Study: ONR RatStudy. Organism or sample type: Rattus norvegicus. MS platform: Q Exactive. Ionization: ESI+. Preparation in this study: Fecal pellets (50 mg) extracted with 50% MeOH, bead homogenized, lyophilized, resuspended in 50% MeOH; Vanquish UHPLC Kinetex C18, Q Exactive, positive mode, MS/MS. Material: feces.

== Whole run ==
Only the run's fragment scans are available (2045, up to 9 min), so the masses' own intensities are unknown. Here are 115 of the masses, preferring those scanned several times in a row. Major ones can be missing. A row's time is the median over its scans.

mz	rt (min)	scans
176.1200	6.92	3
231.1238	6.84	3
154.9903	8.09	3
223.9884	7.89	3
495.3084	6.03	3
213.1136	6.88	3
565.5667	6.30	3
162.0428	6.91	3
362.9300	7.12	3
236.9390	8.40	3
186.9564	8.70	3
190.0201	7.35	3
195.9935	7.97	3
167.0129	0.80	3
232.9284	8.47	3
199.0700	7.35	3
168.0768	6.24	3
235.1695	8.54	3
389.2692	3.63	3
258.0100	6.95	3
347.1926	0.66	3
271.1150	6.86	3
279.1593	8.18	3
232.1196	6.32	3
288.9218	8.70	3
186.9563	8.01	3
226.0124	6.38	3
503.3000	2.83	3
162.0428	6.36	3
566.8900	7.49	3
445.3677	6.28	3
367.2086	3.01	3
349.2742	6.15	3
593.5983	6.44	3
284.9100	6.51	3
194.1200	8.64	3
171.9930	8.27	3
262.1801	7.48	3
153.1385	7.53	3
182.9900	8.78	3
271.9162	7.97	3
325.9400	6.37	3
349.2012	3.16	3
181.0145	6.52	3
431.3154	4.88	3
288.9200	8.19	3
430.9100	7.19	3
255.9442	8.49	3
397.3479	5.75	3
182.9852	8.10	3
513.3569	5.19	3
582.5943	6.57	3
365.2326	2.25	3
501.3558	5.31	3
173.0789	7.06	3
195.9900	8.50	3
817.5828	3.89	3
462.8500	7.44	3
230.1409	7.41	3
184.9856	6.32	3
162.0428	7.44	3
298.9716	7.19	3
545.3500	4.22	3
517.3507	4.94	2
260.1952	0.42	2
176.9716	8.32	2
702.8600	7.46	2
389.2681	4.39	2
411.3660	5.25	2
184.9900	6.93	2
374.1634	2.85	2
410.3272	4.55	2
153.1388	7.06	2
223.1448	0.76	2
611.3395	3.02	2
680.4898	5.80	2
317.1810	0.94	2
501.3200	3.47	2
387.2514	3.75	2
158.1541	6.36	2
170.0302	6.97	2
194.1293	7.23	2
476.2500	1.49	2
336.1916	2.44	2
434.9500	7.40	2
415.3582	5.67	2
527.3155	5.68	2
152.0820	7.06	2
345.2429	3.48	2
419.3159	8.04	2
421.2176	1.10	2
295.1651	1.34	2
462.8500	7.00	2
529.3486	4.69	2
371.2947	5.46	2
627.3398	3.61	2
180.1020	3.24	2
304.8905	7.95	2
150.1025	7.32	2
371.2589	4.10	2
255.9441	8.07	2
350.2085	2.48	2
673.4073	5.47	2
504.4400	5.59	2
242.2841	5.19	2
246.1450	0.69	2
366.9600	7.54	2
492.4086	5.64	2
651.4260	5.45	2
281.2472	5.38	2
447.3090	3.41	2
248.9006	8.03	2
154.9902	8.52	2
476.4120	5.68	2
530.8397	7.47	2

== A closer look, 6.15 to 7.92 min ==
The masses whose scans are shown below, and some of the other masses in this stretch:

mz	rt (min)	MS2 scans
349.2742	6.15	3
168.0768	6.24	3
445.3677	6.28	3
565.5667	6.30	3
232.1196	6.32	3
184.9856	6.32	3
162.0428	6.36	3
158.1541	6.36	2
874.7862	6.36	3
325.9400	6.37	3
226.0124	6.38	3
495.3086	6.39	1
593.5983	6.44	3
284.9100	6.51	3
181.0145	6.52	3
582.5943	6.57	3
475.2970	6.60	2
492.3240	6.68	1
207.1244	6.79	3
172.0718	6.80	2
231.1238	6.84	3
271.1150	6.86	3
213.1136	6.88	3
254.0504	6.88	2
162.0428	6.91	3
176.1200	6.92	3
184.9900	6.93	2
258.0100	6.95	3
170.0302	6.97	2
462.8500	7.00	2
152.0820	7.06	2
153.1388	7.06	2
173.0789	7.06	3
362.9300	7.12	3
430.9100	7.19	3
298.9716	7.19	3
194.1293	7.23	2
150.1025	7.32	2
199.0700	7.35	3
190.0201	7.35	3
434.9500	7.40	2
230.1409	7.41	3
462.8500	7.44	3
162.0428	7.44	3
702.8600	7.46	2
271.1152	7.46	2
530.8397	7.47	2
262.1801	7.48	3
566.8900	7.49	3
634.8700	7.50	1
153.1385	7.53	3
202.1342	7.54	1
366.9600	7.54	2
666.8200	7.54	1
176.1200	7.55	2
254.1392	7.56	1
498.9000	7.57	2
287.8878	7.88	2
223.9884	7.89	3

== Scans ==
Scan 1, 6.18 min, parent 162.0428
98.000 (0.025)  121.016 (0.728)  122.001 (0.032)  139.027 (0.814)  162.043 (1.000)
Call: Likely calcium adduct ion: CaC2H10N4O2+.

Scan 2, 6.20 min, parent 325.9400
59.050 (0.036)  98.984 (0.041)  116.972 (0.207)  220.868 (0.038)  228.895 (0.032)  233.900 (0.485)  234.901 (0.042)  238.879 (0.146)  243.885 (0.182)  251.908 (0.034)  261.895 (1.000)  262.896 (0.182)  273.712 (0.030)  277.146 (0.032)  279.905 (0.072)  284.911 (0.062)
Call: Likely inorganic or metal-containing ion.

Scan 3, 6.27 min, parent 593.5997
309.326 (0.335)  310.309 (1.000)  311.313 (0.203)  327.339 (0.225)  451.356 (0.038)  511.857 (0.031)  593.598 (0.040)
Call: Likely CCCCCCCCCCCCCCCCCC(=O)NCCNC(=O)CCCCCCCCCCCCCCCCC or a close isomer (C38H76N2O2, [M+H]+). Class: Fatty Acyls.
Assigned peaks:
  593.598 C38H77N2O2+ (precursor)
  327.339 C20H43N2O+
  310.309 C20H40NO+
  309.326 C20H41N2+

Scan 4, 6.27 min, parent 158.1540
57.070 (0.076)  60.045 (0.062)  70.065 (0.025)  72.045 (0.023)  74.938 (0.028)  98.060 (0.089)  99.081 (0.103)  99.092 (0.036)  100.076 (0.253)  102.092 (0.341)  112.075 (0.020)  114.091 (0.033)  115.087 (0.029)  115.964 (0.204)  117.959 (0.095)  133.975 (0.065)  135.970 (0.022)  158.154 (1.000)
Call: C9H20NO+; most likely C9H19NO as [M+H]+. No structure assigned.
Assigned peaks:
  158.154 C9H20NO+ (precursor)
  114.091 C6H12NO+ (C3H8 lost)
  102.092 C5H12NO+ (C4H8 lost)
  100.076 C5H10NO+ (C4H10 lost)
  99.081 C6H11O+ (C3H9N lost)
  72.045 C3H6NO+ (C6H14 lost)
  70.065 C4H8N+ (C5H12O lost)
  60.045 C2H6NO+ (C7H14 lost)
  57.070 C4H9+ (C5H11NO lost)

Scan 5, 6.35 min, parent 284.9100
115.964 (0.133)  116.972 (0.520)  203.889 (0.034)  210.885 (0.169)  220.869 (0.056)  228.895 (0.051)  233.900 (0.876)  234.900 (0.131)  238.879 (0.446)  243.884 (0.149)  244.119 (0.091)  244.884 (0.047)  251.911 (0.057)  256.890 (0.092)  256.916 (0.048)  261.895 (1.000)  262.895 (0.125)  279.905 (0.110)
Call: Likely inorganic or metal-containing ion.

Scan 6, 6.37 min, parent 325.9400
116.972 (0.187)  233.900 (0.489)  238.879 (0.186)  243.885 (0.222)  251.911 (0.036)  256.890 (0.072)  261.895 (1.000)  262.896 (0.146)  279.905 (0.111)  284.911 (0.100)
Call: Likely inorganic or metal-containing ion.

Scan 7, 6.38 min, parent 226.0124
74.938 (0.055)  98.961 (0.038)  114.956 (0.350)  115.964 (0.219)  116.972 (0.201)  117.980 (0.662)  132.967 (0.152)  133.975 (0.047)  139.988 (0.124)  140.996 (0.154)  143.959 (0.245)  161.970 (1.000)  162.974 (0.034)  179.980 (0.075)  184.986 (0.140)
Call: Likely inorganic or metal-containing ion.

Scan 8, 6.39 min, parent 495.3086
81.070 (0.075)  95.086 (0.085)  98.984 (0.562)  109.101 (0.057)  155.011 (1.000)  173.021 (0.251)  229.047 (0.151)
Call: C24H48O8P+; most likely C24H47O8P as [M+H]+. No structure assigned.
Assigned peaks:
  229.047 C6H14O7P+
  173.021 C3H10O6P+
  155.011 C3H8O5P+
  109.101 C8H13+
  98.984 H4O4P+
  95.086 C7H11+
  81.070 C6H9+

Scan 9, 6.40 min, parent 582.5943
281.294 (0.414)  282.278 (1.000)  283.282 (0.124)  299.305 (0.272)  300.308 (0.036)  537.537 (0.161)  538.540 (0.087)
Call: Likely N-[2-(hexadecanoylamino)ethyl]octadecanamide, CCCCCCCCCCCCCCCCCC(=O)NCCNC(=O)CCCCCCCCCCCCCCC or a close isomer (C36H72N2O2, [M+NH4]+).
Assigned peaks:
  537.537 C34H69N2O2+ (C2H7N lost)
  299.305 C18H39N2O+
  282.278 C18H36NO+
  281.294 C18H37N2+

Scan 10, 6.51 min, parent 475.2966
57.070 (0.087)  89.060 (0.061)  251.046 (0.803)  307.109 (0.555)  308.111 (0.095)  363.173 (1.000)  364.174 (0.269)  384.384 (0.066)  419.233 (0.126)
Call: C28H44O4P+; most likely C28H43O4P as [M+H]+. No structure assigned. Class: Organic phosphoric acids and derivatives.
Assigned peaks:
  419.233 C24H36O4P+ (C4H8 lost)
  363.173 C20H28O4P+ (C8H16 lost)
  307.109 C16H20O4P+ (C12H24 lost)
  251.046 C12H12O4P+
  57.070 C4H9+

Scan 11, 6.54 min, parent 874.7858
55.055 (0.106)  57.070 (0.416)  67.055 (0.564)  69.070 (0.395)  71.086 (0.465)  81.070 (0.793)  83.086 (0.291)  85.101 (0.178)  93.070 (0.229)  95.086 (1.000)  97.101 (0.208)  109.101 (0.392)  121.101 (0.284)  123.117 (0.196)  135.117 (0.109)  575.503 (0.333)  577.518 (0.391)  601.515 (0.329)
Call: Lipid: TG 52:3 (C55H100O6, [M+NH4]+). Sum composition; the individual chains are not resolved.
Assigned peaks:
  577.518 C37H69O4+
  575.503 C37H67O4+
  135.117 C10H15+
  123.117 C9H15+
  121.101 C9H13+
  109.101 C8H13+
  97.101 C7H13+
  95.086 C7H11+
  93.070 C7H9+
  85.101 C6H13+
  83.086 C6H11+
  81.070 C6H9+
  71.086 C5H11+
  69.070 C5H9+
  67.055 C5H7+
  57.070 C4H9+
  55.055 C4H7+

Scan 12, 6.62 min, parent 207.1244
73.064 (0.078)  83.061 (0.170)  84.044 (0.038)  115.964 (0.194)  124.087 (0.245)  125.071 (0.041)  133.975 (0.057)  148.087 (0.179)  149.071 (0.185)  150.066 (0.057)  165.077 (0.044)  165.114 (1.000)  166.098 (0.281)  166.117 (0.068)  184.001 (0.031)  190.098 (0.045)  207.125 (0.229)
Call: The ion is C10H15N4O+.
Assigned peaks:
  207.125 C10H15N4O+ (precursor)
  190.098 C10H12N3O+ (NH3 lost)
  166.098 C8H12N3O+ (C2H3N lost)
  165.114 C8H13N4+ (C2H2O lost)
  165.077 C7H9N4O+ (C3H6 lost)
  150.066 C7H8N3O+ (C3H7N lost)
  149.071 C8H9N2O+ (C2H6N2 lost)
  148.087 C8H10N3+ (C2H5NO lost)
  125.071 C6H9N2O+ (C4H6N2 lost)
  124.087 C6H10N3+ (C4H5NO lost)
  83.061 C4H7N2+ (C6H8N2O lost)
  73.064 C4H9O+ (C6H6N4 lost)

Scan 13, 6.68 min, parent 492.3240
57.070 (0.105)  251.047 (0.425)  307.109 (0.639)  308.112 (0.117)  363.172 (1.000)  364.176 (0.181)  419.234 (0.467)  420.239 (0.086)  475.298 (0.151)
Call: Elutes with scan 10, and the two masses fit one molecule, C28H43O4P, as [M+H]+ there and [M+NH4]+ here. Tentatively bis(2,4-ditert-butylphenyl) hydrogen phosphate, CC(C)(C)c1ccc(OP(=O)(O)Oc2ccc(C(C)(C)C)cc2C(C)(C)C)c(C(C)(C)C)c1 (C28H43O4P, [M+NH4]+).
Assigned peaks:
  475.298 C28H44O4P+ (NH3 lost)
  419.234 C24H36O4P+ (C4H11N lost)
  363.172 C20H28O4P+ (C8H19N lost)
  307.109 C16H20O4P+ (C12H27N lost)
  251.047 C12H12O4P+
  57.070 C4H9+
Chance of each structure for C28H43O4P [M+NH4]+:
  bis(2,4-ditert-butylphenyl) hydrogen phosphate, CC(C)(C)c1ccc(OP(=O)(O)Oc2ccc(C(C)(C)C)cc2C(C)(C)C)c(C(C)(C)C)c1, p=64%
  bis(2,6-ditert-butylphenyl) hydrogen phosphate, CC(C)(C)c1cccc(C(C)(C)C)c1OP(=O)(O)Oc1c(C(C)(C)C)cccc1C(C)(C)C, p=4%
  bis(3,5-ditert-butylphenyl) hydrogen phosphate, CC(C)(C)c1cc(OP(=O)(O)Oc2cc(C(C)(C)C)cc(C(C)(C)C)c2)cc(C(C)(C)C)c1, p=3%
  not listed, p=29%

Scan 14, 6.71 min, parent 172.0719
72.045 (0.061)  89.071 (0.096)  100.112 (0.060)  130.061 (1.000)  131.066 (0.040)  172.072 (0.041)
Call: C6H10N3O3+; most likely C6H9N3O3 as [M+H]+. No structure assigned.
Assigned peaks:
  172.072 C6H10N3O3+ (precursor)
  130.061 C4H8N3O2+ (C2H2O lost)
  89.071 C3H9N2O+ (C3HNO2 lost)
  72.045 C3H6NO+ (C3H4N2O2 lost)
Chance of each structure for C6H9N3O3 [M+H]+:
  CC(=O)NC1CNC(=O)NC1=O (in silico), p=9%
  N-(4-methyl-2,5-dioxoimidazolidin-4-yl)acetamide, CC(=O)NC1(C)NC(=O)NC1=O, p=8%
  N-[(2,5-dioxoimidazolidin-4-yl)methyl]acetamide, CC(=O)NCC1NC(=O)NC1=O, p=7%
  N-(3-methyl-2,5-dioxoimidazolidin-4-yl)acetamide, CC(=O)NC1C(=O)NC(=O)N1C, p=5%
  not listed, p=71%

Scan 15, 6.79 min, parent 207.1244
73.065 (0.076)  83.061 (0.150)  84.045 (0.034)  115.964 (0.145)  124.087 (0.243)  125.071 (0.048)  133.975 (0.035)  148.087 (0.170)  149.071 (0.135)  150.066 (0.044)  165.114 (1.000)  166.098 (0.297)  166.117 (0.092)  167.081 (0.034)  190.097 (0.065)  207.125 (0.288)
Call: C10H15N4O+; most likely C10H14N4O as [M+H]+. No structure assigned.
Assigned peaks:
  207.125 C10H15N4O+ (precursor)
  190.097 C10H12N3O+ (NH3 lost)
  166.098 C8H12N3O+ (C2H3N lost)
  165.114 C8H13N4+ (C2H2O lost)
  150.066 C7H8N3O+ (C3H7N lost)
  149.071 C8H9N2O+ (C2H6N2 lost)
  148.087 C8H10N3+ (C2H5NO lost)
  125.071 C6H9N2O+ (C4H6N2 lost)
  124.087 C6H10N3+ (C4H5NO lost)
  83.061 C4H7N2+ (C6H8N2O lost)
  73.065 C4H9O+ (C6H6N4 lost)

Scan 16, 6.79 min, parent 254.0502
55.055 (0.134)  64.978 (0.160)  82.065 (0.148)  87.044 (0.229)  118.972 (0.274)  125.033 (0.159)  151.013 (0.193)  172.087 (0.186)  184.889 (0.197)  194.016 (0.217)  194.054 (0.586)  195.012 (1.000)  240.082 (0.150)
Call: Ion C8H11ClF2N3O2+; neutral C8H10ClF2N3O2, RDBE 4; structure open.
Assigned peaks:
  195.012 C6H6ClF2N2O+ (C2H5NO lost)
  172.087 C7H11FN3O+ (CClFO lost)
  151.013 C6H6ClF2+ (C2H5N3O2 lost)
  118.972 CH2ClF2O2+ (C7H9N3 lost)
  87.044 C4H7O2+ (C4H4ClF2N3 lost)
  82.065 C5H8N+ (C3H3ClF2N2O2 lost)
  55.055 C4H7+ (C4H4ClF2N3O2 lost)

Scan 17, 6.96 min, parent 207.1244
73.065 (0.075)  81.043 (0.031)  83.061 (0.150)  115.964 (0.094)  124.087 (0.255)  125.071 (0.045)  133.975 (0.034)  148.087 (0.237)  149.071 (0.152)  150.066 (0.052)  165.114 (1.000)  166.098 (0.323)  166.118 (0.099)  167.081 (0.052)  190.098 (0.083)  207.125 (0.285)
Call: The ion is C10H15N4O+.
Assigned peaks:
  207.125 C10H15N4O+ (precursor)
  190.098 C10H12N3O+ (NH3 lost)
  166.098 C8H12N3O+ (C2H3N lost)
  165.114 C8H13N4+ (C2H2O lost)
  150.066 C7H8N3O+ (C3H7N lost)
  149.071 C8H9N2O+ (C2H6N2 lost)
  148.087 C8H10N3+ (C2H5NO lost)
  125.071 C6H9N2O+ (C4H6N2 lost)
  124.087 C6H10N3+ (C4H5NO lost)
  83.061 C4H7N2+ (C6H8N2O lost)
  73.065 C4H9O+ (C6H6N4 lost)

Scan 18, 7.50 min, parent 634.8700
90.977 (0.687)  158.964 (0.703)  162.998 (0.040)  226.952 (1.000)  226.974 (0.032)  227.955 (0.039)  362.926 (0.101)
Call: Likely inorganic or metal-containing ion.

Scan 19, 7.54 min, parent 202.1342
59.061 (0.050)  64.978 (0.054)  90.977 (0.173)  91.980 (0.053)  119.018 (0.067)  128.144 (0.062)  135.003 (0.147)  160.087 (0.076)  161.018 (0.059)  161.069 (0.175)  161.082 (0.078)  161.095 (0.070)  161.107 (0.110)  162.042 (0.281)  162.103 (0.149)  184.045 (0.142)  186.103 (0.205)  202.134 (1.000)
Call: Tentative composition C12H16N3+. This scan alone may not settle the call.

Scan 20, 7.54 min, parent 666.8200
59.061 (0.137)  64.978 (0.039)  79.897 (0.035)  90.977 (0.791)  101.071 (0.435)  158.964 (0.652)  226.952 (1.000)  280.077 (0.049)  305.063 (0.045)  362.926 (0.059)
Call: Likely inorganic or metal-containing ion.

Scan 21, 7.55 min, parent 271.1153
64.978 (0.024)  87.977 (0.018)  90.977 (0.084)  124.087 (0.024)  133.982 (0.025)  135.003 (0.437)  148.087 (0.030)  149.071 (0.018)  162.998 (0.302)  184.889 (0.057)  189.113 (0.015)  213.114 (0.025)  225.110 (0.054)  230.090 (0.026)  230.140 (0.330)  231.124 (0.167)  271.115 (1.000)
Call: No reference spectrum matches. No formula scored well. Losses from the precursor: CH2O2 to 225.110. Low-mass fragments fit 148.087 C8H10N3+.

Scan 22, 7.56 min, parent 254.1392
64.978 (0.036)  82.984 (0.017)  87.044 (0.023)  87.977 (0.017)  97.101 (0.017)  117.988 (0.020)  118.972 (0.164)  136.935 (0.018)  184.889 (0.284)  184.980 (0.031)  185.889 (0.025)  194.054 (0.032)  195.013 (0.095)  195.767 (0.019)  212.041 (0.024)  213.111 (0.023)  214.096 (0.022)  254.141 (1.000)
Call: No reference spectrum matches. No formula scored well. Low-mass fragments fit 97.101 C7H13+, 87.044 C4H7O2+.

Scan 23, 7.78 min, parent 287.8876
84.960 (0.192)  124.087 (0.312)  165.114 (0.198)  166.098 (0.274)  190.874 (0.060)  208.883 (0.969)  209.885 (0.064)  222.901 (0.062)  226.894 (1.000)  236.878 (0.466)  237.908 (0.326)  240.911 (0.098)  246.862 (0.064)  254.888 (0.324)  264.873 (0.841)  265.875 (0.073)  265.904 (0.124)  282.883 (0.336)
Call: Likely inorganic or metal-containing ion.

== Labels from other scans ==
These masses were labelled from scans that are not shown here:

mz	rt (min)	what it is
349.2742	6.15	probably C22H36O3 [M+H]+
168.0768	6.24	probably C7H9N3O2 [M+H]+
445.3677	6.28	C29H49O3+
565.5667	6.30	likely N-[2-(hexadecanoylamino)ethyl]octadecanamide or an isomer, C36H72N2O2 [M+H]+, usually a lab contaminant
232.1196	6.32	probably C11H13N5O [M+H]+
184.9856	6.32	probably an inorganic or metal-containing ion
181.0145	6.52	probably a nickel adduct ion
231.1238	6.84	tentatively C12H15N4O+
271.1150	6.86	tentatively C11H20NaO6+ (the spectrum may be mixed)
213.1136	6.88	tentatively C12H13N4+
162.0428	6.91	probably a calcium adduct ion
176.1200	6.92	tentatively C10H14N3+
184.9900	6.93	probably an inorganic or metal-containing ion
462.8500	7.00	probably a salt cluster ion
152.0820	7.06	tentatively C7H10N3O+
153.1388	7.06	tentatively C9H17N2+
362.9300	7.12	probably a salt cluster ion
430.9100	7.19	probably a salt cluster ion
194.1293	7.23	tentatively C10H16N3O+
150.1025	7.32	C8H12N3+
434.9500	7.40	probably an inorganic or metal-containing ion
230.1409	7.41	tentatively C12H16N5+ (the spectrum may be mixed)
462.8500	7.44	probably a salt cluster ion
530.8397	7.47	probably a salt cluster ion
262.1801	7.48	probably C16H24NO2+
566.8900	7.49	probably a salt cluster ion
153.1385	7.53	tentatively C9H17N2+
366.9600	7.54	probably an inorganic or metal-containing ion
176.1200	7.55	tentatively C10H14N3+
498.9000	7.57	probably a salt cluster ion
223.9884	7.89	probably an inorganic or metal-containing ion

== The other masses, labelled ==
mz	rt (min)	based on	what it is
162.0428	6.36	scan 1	probably a calcium adduct ion
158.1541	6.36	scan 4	probably C9H19NO [M+H]+
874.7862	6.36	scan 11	TG 52:3, C55H100O6 [M+NH4]+
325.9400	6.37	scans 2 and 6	probably an inorganic or metal-containing ion
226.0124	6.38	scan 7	probably an inorganic or metal-containing ion
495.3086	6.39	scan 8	probably C24H47O8P [M+H]+
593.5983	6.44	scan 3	likely CCCCCCCCCCCCCCCCCC(=O)NCCNC(=O)CCCCCCCCCCCCCCCCC or an isomer, C38H76N2O2 [M+H]+, usually a lab contaminant
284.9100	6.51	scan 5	probably an inorganic or metal-containing ion
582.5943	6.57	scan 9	likely N-[2-(hexadecanoylamino)ethyl]octadecanamide or an isomer, C36H72N2O2 [M+NH4]+, usually a lab contaminant
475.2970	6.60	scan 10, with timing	probably [M+H]+ of the molecule that gives 492.3240 (C28H43O4P), usually a lab contaminant
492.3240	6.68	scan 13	tentatively bis(2,4-ditert-butylphenyl) hydrogen phosphate, C28H43O4P [M+NH4]+, usually a lab contaminant
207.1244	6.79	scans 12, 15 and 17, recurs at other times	probably C10H14N4O [M+H]+ (perhaps background, or a peak's tail)
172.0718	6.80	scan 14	probably C6H9N3O3 [M+H]+
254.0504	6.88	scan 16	C8H11ClF2N3O2+
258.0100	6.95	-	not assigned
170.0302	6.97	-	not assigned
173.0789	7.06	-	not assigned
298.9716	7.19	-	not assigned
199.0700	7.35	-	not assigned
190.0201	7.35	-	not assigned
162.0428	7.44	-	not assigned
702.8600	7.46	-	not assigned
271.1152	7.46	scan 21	not assigned
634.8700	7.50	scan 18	probably an inorganic or metal-containing ion
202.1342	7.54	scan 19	tentatively C12H16N3+
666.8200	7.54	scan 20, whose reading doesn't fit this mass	not assigned
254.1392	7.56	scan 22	not assigned
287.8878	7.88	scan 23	probably an inorganic or metal-containing ion

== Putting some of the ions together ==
- At 6.68 min, 2 masses probably come from one molecule, tentatively bis(2,4-ditert-butylphenyl) hydrogen phosphate (C28H43O4P), usually a lab contaminant: 492.3240 [M+NH4]+ and 475.2970 [M+H]+.